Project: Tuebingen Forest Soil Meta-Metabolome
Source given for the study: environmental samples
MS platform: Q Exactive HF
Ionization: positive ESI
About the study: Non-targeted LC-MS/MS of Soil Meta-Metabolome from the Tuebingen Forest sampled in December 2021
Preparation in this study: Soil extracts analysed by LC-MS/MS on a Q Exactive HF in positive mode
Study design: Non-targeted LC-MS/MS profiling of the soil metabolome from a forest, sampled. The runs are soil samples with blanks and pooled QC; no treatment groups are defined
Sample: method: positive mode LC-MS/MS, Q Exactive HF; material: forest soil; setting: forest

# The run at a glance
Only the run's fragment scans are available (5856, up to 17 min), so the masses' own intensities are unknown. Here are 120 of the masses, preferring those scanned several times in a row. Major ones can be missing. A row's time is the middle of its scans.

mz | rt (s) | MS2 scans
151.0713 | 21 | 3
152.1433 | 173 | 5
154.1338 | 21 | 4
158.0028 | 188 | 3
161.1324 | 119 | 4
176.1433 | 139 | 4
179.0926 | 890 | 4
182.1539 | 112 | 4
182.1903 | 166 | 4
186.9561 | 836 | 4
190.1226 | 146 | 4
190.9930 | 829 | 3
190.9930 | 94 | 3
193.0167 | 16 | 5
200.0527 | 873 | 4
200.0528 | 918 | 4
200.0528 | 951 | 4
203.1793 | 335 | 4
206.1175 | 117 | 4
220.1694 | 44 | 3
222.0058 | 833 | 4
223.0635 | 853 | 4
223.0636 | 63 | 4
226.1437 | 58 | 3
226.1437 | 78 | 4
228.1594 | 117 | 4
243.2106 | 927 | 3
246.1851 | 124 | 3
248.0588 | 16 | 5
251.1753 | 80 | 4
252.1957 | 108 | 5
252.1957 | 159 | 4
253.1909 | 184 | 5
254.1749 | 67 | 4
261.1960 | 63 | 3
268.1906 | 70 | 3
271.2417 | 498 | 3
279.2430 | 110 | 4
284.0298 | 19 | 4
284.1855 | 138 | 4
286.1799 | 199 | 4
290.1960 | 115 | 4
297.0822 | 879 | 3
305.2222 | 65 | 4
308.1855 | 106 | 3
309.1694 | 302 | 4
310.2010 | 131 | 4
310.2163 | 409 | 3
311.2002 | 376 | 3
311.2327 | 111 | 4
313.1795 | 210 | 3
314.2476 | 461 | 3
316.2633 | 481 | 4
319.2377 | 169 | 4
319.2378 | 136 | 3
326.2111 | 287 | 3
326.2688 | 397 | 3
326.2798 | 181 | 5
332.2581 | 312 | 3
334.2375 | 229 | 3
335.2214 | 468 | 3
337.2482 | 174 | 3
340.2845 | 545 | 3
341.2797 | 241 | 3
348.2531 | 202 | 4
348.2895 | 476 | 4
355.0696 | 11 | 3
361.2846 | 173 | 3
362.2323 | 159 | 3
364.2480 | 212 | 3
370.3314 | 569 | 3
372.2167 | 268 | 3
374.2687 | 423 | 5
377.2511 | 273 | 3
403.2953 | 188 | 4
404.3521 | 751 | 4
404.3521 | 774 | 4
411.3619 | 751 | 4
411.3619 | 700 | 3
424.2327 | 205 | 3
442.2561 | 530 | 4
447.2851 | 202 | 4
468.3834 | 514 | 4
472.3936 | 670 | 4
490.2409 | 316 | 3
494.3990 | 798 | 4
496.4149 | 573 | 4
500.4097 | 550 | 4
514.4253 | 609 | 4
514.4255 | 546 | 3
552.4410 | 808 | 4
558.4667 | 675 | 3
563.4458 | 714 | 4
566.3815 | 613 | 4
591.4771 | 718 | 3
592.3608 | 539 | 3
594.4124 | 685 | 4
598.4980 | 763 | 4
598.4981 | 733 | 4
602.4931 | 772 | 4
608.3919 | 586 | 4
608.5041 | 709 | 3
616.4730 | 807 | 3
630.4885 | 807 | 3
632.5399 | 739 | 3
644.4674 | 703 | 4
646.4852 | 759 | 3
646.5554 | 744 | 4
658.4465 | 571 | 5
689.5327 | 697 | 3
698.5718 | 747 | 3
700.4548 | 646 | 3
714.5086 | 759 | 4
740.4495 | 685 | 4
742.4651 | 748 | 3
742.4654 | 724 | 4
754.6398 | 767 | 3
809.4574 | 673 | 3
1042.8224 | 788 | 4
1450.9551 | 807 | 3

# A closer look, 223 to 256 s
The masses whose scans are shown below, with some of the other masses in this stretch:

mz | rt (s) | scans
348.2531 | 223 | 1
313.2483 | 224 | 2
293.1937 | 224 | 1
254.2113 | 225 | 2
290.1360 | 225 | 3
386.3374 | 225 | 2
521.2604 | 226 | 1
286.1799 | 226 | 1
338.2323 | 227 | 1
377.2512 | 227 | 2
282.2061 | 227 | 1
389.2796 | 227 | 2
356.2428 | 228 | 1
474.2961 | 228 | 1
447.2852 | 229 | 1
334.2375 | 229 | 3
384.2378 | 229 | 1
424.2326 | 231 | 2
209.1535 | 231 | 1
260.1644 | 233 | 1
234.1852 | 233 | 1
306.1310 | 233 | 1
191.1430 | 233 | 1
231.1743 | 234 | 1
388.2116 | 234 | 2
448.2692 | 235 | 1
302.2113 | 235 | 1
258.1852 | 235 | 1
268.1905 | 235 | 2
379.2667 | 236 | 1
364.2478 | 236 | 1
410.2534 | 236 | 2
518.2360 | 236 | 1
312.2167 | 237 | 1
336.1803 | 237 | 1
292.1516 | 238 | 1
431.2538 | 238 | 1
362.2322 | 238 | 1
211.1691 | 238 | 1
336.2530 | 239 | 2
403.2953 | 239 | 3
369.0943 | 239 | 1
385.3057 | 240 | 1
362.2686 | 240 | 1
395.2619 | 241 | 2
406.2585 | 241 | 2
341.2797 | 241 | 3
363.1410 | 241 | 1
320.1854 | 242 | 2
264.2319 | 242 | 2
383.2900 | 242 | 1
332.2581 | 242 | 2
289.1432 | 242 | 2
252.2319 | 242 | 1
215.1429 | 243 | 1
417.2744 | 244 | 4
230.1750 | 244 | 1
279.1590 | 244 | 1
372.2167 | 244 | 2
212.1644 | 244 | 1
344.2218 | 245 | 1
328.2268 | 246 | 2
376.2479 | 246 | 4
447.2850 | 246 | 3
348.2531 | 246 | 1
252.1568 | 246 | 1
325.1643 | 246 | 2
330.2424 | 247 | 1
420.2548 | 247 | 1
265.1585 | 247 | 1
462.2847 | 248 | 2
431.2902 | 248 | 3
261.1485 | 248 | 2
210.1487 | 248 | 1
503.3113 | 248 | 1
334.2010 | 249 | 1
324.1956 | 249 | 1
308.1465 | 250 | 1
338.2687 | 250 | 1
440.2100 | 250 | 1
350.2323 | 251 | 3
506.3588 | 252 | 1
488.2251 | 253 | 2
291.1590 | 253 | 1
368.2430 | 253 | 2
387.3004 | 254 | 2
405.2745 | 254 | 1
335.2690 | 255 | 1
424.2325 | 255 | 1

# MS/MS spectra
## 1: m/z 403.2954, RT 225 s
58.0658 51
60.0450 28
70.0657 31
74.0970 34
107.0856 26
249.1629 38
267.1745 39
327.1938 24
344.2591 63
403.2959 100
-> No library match. No formula scored well. Low-mass fragments fit 107.0856 C8H11+, 74.0970 C4H12N+, 70.0657 C4H8N+. Possible markers: 70.0657 (proline immonium).

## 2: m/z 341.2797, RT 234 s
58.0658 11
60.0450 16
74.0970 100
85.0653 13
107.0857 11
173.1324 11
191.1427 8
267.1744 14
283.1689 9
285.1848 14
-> Tentative composition C19H37N2O3+. This ion alone may not settle the call. (p = 0.75).
Peak assignments:
  58.0658: C3H8N+
  60.0450: C2H6NO+
  74.0970: C4H12N+
  85.0653: C5H9O+
  107.0857: C8H11+

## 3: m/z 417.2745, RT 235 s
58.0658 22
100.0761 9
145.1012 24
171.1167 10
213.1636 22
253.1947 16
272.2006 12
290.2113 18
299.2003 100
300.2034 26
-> The ion is C24H37N2O4+. This ion alone may not settle the call. (p = 0.96).
Peak assignments:
  58.0658: C3H8N+
  100.0761: C5H10NO+
  213.1636: C16H21+
  253.1947: C19H25+
  272.2006: C18H26NO+
  290.2113: C18H28NO2+
  299.2003: C20H27O2+

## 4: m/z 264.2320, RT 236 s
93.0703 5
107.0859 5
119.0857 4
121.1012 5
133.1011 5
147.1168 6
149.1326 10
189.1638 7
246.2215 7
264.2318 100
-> The ion is C17H30NO+. (p = 0.99).
Peak assignments:
  93.0703: C7H9+
  107.0859: C8H11+
  119.0857: C9H11+
  189.1638: C14H21+ (loss of C3H9NO)
  246.2215: C17H28N+ (loss of H2O)
  264.2318: precursor

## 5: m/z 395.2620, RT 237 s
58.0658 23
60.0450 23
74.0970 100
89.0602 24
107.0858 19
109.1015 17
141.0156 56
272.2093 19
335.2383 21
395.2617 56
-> Tentative composition C22H36NO5+. The selected precursor is its M+1 isotope peak. (p = 0.82)

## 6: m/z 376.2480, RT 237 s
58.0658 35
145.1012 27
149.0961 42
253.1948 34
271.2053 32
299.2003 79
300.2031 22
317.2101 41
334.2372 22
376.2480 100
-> The ion is C22H34NO4+. (p = 0.99). Likely class: Prenol lipids.
Peak assignments:
  58.0658: C3H8N+
  149.0961: C10H13O+
  253.1948: C19H25+
  271.2053: C19H27O+
  299.2003: C20H27O2+ (loss of C2H7NO2)
  334.2372: C20H32NO3+ (loss of C2H2O)
  376.2480: precursor

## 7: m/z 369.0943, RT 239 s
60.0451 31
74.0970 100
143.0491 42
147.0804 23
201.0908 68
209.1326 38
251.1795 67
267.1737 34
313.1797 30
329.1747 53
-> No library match. No formula scored well. Low-mass fragments fit 147.0804 C10H11O+.

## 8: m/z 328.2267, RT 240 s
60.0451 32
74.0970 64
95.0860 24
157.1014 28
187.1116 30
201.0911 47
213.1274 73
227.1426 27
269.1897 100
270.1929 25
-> The ion is C21H30NO2+. This ion alone may not settle the call. (p = 0.97).
Peak assignments:
  60.0451: C2H6NO+
  74.0970: C4H12N+
  95.0860: C7H11+
  187.1116: C13H15O+
  201.0911: C13H13O2+
  213.1274: C15H17O+
  227.1426: C16H19O+
  269.1897: C19H25O+ (loss of C2H5NO)

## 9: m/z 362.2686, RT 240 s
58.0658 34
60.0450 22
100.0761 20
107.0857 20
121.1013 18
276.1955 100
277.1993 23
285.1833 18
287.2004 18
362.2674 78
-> Tentative composition C22H36NO3+. (p = 0.84).
Peak assignments:
  58.0658: C3H8N+
  60.0450: C2H6NO+
  100.0761: C5H10NO+
  107.0857: C8H11+
  276.1955: C17H26NO2+ (loss of C5H10O)
  287.2004: C19H27O2+ (loss of C3H9NO)
  362.2674: precursor

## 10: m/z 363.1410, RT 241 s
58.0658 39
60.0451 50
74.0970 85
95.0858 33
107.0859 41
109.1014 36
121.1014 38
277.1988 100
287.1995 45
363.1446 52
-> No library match. No formula scored well. Low-mass fragments fit 109.1014 C8H13+, 107.0859 C8H11+, 95.0858 C7H11+.

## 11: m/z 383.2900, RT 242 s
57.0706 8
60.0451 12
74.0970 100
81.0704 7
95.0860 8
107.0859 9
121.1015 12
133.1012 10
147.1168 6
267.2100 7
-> Tentative composition C21H39N2O4+. This ion alone may not settle the call. (p = 0.71).
Peak assignments:
  57.0706: C4H9+
  60.0451: C2H6NO+
  74.0970: C4H12N+
  81.0704: C6H9+
  95.0860: C7H11+
  107.0859: C8H11+
  267.2100: C20H27+

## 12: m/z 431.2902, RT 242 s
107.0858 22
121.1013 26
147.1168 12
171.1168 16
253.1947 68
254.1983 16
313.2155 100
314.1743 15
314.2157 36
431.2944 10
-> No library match. No formula scored well. Low-mass fragments fit 107.0858 C8H11+.

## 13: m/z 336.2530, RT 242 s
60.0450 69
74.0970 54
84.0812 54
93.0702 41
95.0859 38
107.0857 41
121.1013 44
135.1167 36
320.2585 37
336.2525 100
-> The ion is C20H34NO3+. (p = 1.00).
Peak assignments:
  60.0450: C2H6NO+
  74.0970: C4H12N+
  84.0812: C5H10N+
  93.0702: C7H9+
  95.0859: C7H11+
  107.0857: C8H11+
  336.2525: precursor

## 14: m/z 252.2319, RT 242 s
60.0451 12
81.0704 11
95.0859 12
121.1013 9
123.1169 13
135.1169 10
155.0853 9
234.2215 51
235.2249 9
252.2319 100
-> The ion is C16H30NO+. (p = 0.95).
Peak assignments:
  60.0451: C2H6NO+
  81.0704: C6H9+
  95.0859: C7H11+
  234.2215: C16H28N+ (loss of H2O)
  252.2319: precursor

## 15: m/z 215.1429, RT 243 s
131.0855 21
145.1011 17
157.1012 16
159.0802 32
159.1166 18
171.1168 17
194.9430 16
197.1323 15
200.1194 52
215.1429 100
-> The ion is C15H19O+. (p = 1.00).
Peak assignments:
  159.0802: C11H11O+ (loss of C4H8)
  197.1323: C15H17+ (loss of H2O)
  200.1194: C14H16O+•
  215.1429: precursor

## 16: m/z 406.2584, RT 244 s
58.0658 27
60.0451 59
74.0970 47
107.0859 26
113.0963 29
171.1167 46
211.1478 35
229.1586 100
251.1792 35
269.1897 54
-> The ion is C23H36NO5+. (p = 0.93).
Peak assignments:
  107.0859: C8H11+
  113.0963: C7H13O+
  211.1478: C16H19+
  229.1586: C16H21O+
  269.1897: C19H25O+

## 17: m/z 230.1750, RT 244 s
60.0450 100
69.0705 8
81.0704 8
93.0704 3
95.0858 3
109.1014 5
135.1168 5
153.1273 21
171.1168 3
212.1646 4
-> Likely formula C12H23NO3 ([M+H]+, ion C12H24NO3+). (p = 0.72).
Peak assignments:
  60.0450: C2H6NO+
  69.0705: C5H9+
  81.0704: C6H9+
  109.1014: C8H13+
  153.1273: C10H17O+ (loss of C2H7NO2)
  212.1646: C12H22NO2+ (loss of H2O)

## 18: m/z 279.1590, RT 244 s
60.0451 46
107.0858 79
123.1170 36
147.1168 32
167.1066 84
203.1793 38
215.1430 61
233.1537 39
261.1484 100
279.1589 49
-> Likely formula C16H22O4 ([M+H]+, ion C16H23O4+). (p = 0.95).
Peak assignments:
  107.0858: C8H11+
  167.1066: C10H15O2+
  215.1430: C15H19O+ (loss of CH2O2 + H2O)
  233.1537: C15H21O2+ (loss of CH2O2)
  261.1484: C16H21O3+ (loss of H2O)
  279.1589: precursor

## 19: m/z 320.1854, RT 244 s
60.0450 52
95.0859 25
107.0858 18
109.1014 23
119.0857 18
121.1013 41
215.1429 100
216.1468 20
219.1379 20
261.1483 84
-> The ion is C18H26NO4+. (p = 0.98).
Peak assignments:
  60.0450: C2H6NO+
  95.0859: C7H11+
  107.0858: C8H11+
  109.1014: C8H13+
  119.0857: C9H11+
  215.1429: C15H19O+
  219.1379: C14H19O2+
  261.1483: C16H21O3+ (loss of C2H5NO)

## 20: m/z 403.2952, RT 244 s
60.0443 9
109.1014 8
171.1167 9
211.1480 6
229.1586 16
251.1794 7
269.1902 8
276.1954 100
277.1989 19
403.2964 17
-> The ion is C24H39N2O3+. This ion alone may not settle the call. (p = 0.93).
Peak assignments:
  60.0443: C2H6NO+
  109.1014: C8H13+
  211.1480: C16H19+
  229.1586: C16H21O+
  269.1902: C19H25O+
  276.1954: C17H26NO2+
  403.2964: precursor

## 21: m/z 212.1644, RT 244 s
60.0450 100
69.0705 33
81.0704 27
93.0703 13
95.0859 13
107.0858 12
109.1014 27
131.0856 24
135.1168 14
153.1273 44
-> Likely formula C12H21NO2 ([M+H]+, ion C12H22NO2+). (p = 0.84).
Peak assignments:
  60.0450: C2H6NO+
  69.0705: C5H9+
  81.0704: C6H9+
  93.0703: C7H9+
  95.0859: C7H11+
  107.0858: C8H11+
  109.1014: C8H13+
  153.1273: C10H17O+ (loss of C2H5NO)

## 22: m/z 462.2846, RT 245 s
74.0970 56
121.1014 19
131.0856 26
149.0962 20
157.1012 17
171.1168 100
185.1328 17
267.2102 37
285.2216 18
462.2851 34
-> The ion is C26H40NO6+. (p = 0.99).
Peak assignments:
  149.0962: C10H13O+
  267.2102: C20H27+
  285.2216: C20H29O+
  462.2851: precursor

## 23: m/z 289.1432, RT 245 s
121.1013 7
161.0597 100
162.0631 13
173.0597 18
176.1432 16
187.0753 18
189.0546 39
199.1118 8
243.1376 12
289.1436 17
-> Likely formula C17H20O4 ([M+H]+, ion C17H21O4+). (p = 0.91). Likely class: Prenol lipids.
Ranked candidates for C17H20O4 [M+H]+:
  0.28 CC1(C(=O)O)CCCC2(C)c3ccc(O)cc3C(=O)CC12
  0.72 something else
Peak assignments:
  161.0597: C10H9O2+
  173.0597: C11H9O2+
  187.0753: C12H11O2+
  189.0546: C11H9O3+
  199.1118: C14H15O+ (loss of C3H6O3)
  243.1376: C16H19O2+ (loss of CH2O2)
  289.1436: precursor

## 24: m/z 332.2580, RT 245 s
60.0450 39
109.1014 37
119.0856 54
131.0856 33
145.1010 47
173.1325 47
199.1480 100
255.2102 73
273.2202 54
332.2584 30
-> Likely formula C21H33NO2 ([M+H]+, ion C21H34NO2+). (p = 0.80).
Ranked candidates for C21H33NO2 [M+H]+:
  0.18 C=C1CC23CCC4C(C)(NC(C)=O)CCCC4(C)C2CCC1(O)C3
  0.82 something else
Peak assignments:
  60.0450: C2H6NO+
  109.1014: C8H13+
  119.0856: C9H11+
  199.1480: C15H19+
  255.2102: C19H27+ (loss of C2H7NO2)
  332.2584: precursor

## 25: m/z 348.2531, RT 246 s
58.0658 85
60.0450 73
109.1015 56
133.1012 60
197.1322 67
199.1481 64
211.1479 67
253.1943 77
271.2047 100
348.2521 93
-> The ion is C21H34NO3+. (p = 1.00).
Peak assignments:
  58.0658: C3H8N+
  60.0450: C2H6NO+
  109.1015: C8H13+
  199.1481: C15H19+
  348.2521: precursor

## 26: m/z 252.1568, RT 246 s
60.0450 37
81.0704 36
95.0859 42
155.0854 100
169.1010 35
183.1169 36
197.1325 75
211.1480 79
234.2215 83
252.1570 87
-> Comes out with scan 17, and the two masses fit one molecule, C12H23NO3, as [M+H]+ there and [M+Na]+ here. So this ion is probably C12H23NNaO3+.

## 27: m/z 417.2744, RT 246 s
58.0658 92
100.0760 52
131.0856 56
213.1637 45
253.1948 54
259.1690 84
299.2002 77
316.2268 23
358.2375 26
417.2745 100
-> The ion is C24H37N2O4+. This ion alone may not settle the call. (p = 0.92).
Peak assignments:
  58.0658: C3H8N+
  100.0760: C5H10NO+
  213.1637: C16H21+
  253.1948: C19H25+
  259.1690: C17H23O2+
  299.2002: C20H27O2+
  316.2268: C20H30NO2+
  358.2375: C22H32NO3+ (loss of C2H5NO)
  417.2745: precursor

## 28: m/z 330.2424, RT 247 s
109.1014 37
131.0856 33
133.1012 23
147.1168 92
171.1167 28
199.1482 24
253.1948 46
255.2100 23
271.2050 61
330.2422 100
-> The ion is C21H32NO2+. (p = 0.96).
Peak assignments:
  109.1014: C8H13+
  199.1482: C15H19+
  253.1948: C19H25+ (loss of C2H7NO2)
  255.2100: C19H27+ (loss of C2H5NO2)
  271.2050: C19H27O+ (loss of C2H5NO)
  330.2422: precursor

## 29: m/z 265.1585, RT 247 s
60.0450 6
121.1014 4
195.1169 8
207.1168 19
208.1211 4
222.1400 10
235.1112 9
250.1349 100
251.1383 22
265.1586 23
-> Tentative composition C19H21O+. (p = 0.79).
Peak assignments:
  195.1169: C15H15+ (loss of C4H6O)
  207.1168: C16H15+ (loss of C3H6O)
  235.1112: C17H15O+ (loss of C2H6)
  250.1349: C18H18O+•
  265.1586: precursor

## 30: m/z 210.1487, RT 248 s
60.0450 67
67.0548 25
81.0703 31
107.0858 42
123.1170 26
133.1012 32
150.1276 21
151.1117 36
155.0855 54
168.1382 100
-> Likely formula C12H19NO2 ([M+H]+, ion C12H20NO2+). (p = 0.84).
Peak assignments:
  60.0450: C2H6NO+
  67.0548: C5H7+
  81.0703: C6H9+
  107.0858: C8H11+
  150.1276: C10H16N+ (loss of C2H4O2)
  151.1117: C10H15O+ (loss of C2H5NO)
  168.1382: C10H18NO+ (loss of C2H2O)

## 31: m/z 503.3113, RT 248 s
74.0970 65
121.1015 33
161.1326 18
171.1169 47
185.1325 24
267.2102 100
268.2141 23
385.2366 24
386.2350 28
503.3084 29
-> The ion is C28H43N2O6+. This ion alone may not settle the call. (p = 0.96).
Peak assignments:
  74.0970: C4H12N+
  267.2102: C20H27+
  385.2366: C24H33O4+
  386.2350: C26H30N2O+•
  503.3084: precursor

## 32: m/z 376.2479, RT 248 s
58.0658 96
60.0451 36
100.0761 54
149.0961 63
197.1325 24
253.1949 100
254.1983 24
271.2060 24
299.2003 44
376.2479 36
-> The ion is C22H34NO4+. (p = 0.99).
Peak assignments:
  58.0658: C3H8N+
  60.0451: C2H6NO+
  100.0761: C5H10NO+
  149.0961: C10H13O+
  197.1325: C15H17+
  253.1949: C19H25+
  271.2060: C19H27O+
  299.2003: C20H27O2+ (loss of C2H7NO2)
  376.2479: precursor

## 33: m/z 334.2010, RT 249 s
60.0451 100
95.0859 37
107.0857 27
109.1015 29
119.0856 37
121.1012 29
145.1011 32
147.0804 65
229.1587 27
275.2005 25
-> The ion is C19H28NO4+. (p = 0.99).
Peak assignments:
  60.0451: C2H6NO+
  95.0859: C7H11+
  107.0857: C8H11+
  109.1015: C8H13+
  119.0856: C9H11+
  147.0804: C10H11O+
  229.1587: C16H21O+
  275.2005: C18H27O2+ (loss of CHNO2)

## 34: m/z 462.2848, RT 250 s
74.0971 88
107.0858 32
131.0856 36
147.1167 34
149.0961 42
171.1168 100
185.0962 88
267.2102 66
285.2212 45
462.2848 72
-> The ion is C26H40NO6+. (p = 0.99).
Peak assignments:
  107.0858: C8H11+
  149.0961: C10H13O+
  185.0962: C13H13O+
  267.2102: C20H27+
  285.2212: C20H29O+
  462.2848: precursor

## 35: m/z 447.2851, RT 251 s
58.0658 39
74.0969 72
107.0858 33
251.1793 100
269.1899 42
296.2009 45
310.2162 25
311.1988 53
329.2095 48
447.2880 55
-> The ion is C25H39N2O5+. This ion alone may not settle the call. (p = 0.95).
Peak assignments:
  58.0658: C3H8N+
  74.0969: C4H12N+
  107.0858: C8H11+
  251.1793: C19H23+
  269.1899: C19H25O+
  296.2009: C20H26NO+
  310.2162: C21H28NO+
  447.2880: precursor

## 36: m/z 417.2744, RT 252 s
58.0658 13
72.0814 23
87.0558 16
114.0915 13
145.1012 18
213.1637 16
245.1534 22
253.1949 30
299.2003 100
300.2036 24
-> The ion is C24H37N2O4+. This ion alone may not settle the call. (p = 0.95).
Peak assignments:
  58.0658: C3H8N+
  72.0814: C4H10N+
  87.0558: C3H7N2O+
  114.0915: C6H12NO+
  213.1637: C16H21+
  245.1534: C16H21O2+
  253.1949: C19H25+
  299.2003: C20H27O2+

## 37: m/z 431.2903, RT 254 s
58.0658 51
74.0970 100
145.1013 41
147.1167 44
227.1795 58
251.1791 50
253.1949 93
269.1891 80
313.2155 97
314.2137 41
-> The ion is C25H39N2O4+. This ion alone may not settle the call. (p = 0.94).
Peak assignments:
  58.0658: C3H8N+
  74.0970: C4H12N+
  227.1795: C17H23+
  251.1791: C19H23+
  253.1949: C19H25+

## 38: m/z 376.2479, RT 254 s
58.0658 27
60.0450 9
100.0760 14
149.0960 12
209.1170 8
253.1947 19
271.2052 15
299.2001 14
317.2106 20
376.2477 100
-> The ion is C22H34NO4+. (p = 0.99). Likely class: Prenol lipids.
Peak assignments:
  58.0658: C3H8N+
  60.0450: C2H6NO+
  100.0760: C5H10NO+
  149.0960: C10H13O+
  209.1170: C12H17O3+
  253.1947: C19H25+
  271.2052: C19H27O+
  299.2001: C20H27O2+ (loss of C2H7NO2)
  317.2106: C20H29O3+ (loss of C2H5NO)
  376.2477: precursor

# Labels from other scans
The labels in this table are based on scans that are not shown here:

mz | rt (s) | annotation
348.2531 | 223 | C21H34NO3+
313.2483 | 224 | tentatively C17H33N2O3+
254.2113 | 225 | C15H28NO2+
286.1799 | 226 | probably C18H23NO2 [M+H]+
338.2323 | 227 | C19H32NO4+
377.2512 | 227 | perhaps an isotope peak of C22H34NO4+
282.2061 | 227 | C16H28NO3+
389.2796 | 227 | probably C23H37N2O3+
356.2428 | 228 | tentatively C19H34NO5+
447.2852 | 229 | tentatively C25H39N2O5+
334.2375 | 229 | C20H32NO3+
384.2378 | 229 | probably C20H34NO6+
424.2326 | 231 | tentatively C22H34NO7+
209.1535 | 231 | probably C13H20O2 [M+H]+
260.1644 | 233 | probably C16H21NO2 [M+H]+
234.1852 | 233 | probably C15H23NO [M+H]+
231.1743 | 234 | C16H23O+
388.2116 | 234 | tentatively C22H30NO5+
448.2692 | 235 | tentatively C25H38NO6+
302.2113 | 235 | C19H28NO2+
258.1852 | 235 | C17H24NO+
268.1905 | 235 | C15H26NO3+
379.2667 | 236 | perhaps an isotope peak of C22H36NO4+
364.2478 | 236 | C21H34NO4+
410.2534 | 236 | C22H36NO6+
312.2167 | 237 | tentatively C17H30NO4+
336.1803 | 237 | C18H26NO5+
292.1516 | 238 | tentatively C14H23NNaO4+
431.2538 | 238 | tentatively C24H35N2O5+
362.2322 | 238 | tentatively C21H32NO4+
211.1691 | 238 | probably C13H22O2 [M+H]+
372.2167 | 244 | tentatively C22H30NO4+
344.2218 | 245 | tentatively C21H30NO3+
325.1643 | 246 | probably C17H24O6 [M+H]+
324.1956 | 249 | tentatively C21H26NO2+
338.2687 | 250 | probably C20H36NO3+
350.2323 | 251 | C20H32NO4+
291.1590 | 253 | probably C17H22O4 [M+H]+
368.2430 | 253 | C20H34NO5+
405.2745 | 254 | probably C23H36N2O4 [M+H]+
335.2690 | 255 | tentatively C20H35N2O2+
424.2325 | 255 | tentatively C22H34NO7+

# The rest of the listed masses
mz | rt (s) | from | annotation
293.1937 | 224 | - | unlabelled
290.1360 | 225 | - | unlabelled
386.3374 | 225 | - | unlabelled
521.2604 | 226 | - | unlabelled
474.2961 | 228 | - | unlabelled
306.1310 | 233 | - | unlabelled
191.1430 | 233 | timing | probably [M+H-H2O]+ of the molecule that gives 209.1535 (C13H20O2)
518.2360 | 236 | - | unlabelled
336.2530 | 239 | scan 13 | C20H34NO3+
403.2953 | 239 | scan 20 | probably C24H39N2O3+
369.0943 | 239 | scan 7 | unlabelled
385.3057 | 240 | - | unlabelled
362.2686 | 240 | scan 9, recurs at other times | tentatively C22H36NO3+ (perhaps background, or a peak's tail)
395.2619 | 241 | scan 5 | perhaps an isotope peak of C22H36NO5+
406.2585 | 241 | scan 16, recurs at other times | C23H36NO5+ (perhaps background, or a peak's tail)
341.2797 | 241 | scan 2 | tentatively C19H37N2O3+
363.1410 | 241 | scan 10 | unlabelled
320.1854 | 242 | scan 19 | C18H26NO4+
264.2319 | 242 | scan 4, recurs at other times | C17H30NO+ (perhaps background, or a peak's tail)
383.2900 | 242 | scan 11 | tentatively C21H39N2O4+
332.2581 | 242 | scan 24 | probably C21H33NO2 [M+H]+
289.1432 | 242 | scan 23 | probably C17H20O4 [M+H]+
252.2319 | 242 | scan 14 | C16H30NO+
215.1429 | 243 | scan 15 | C15H19O+
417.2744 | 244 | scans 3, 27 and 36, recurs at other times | probably C24H37N2O4+ (perhaps background, or a peak's tail)
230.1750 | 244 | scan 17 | probably C12H23NO3 [M+H]+
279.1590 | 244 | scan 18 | probably C16H22O4 [M+H]+
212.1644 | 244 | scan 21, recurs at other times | probably C12H21NO2 [M+H]+ (perhaps background, or a peak's tail)
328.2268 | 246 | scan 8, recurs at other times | probably C21H30NO2+ (perhaps background, or a peak's tail)
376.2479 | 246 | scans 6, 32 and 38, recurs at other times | C22H34NO4+ (perhaps background, or a peak's tail)
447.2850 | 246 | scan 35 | probably C25H39N2O5+
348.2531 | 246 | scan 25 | C21H34NO3+
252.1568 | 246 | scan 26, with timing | probably [M+Na]+ of the molecule that gives 230.1750 (C12H23NO3)
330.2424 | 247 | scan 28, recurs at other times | C21H32NO2+ (perhaps background, or a peak's tail)
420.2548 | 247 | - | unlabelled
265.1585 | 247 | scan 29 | tentatively C19H21O+
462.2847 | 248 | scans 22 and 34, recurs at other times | C26H40NO6+ (perhaps background, or a peak's tail)
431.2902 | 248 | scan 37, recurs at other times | probably C25H39N2O4+ (perhaps background, or a peak's tail)
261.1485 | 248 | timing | probably [M+H-H2O]+ of the molecule that gives 279.1590 (C16H22O4)
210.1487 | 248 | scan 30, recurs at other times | probably C12H19NO2 [M+H]+ (perhaps background, or a peak's tail)
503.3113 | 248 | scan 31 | probably C28H43N2O6+
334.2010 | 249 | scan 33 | C19H28NO4+
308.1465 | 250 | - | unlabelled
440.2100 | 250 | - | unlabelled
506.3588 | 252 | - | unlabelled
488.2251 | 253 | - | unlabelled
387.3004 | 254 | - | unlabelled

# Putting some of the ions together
- At 231 s, 2 masses probably come from one molecule, C13H20O2: 209.1535 [M+H]+ and 191.1430 [M+H-H2O]+.
- At 244 s, 2 masses probably come from one molecule, C12H23NO3: 230.1750 [M+H]+ and 252.1568 [M+Na]+.
- At 244 s, 2 masses probably come from one molecule, C16H22O4: 279.1590 [M+H]+ and 261.1485 [M+H-H2O]+.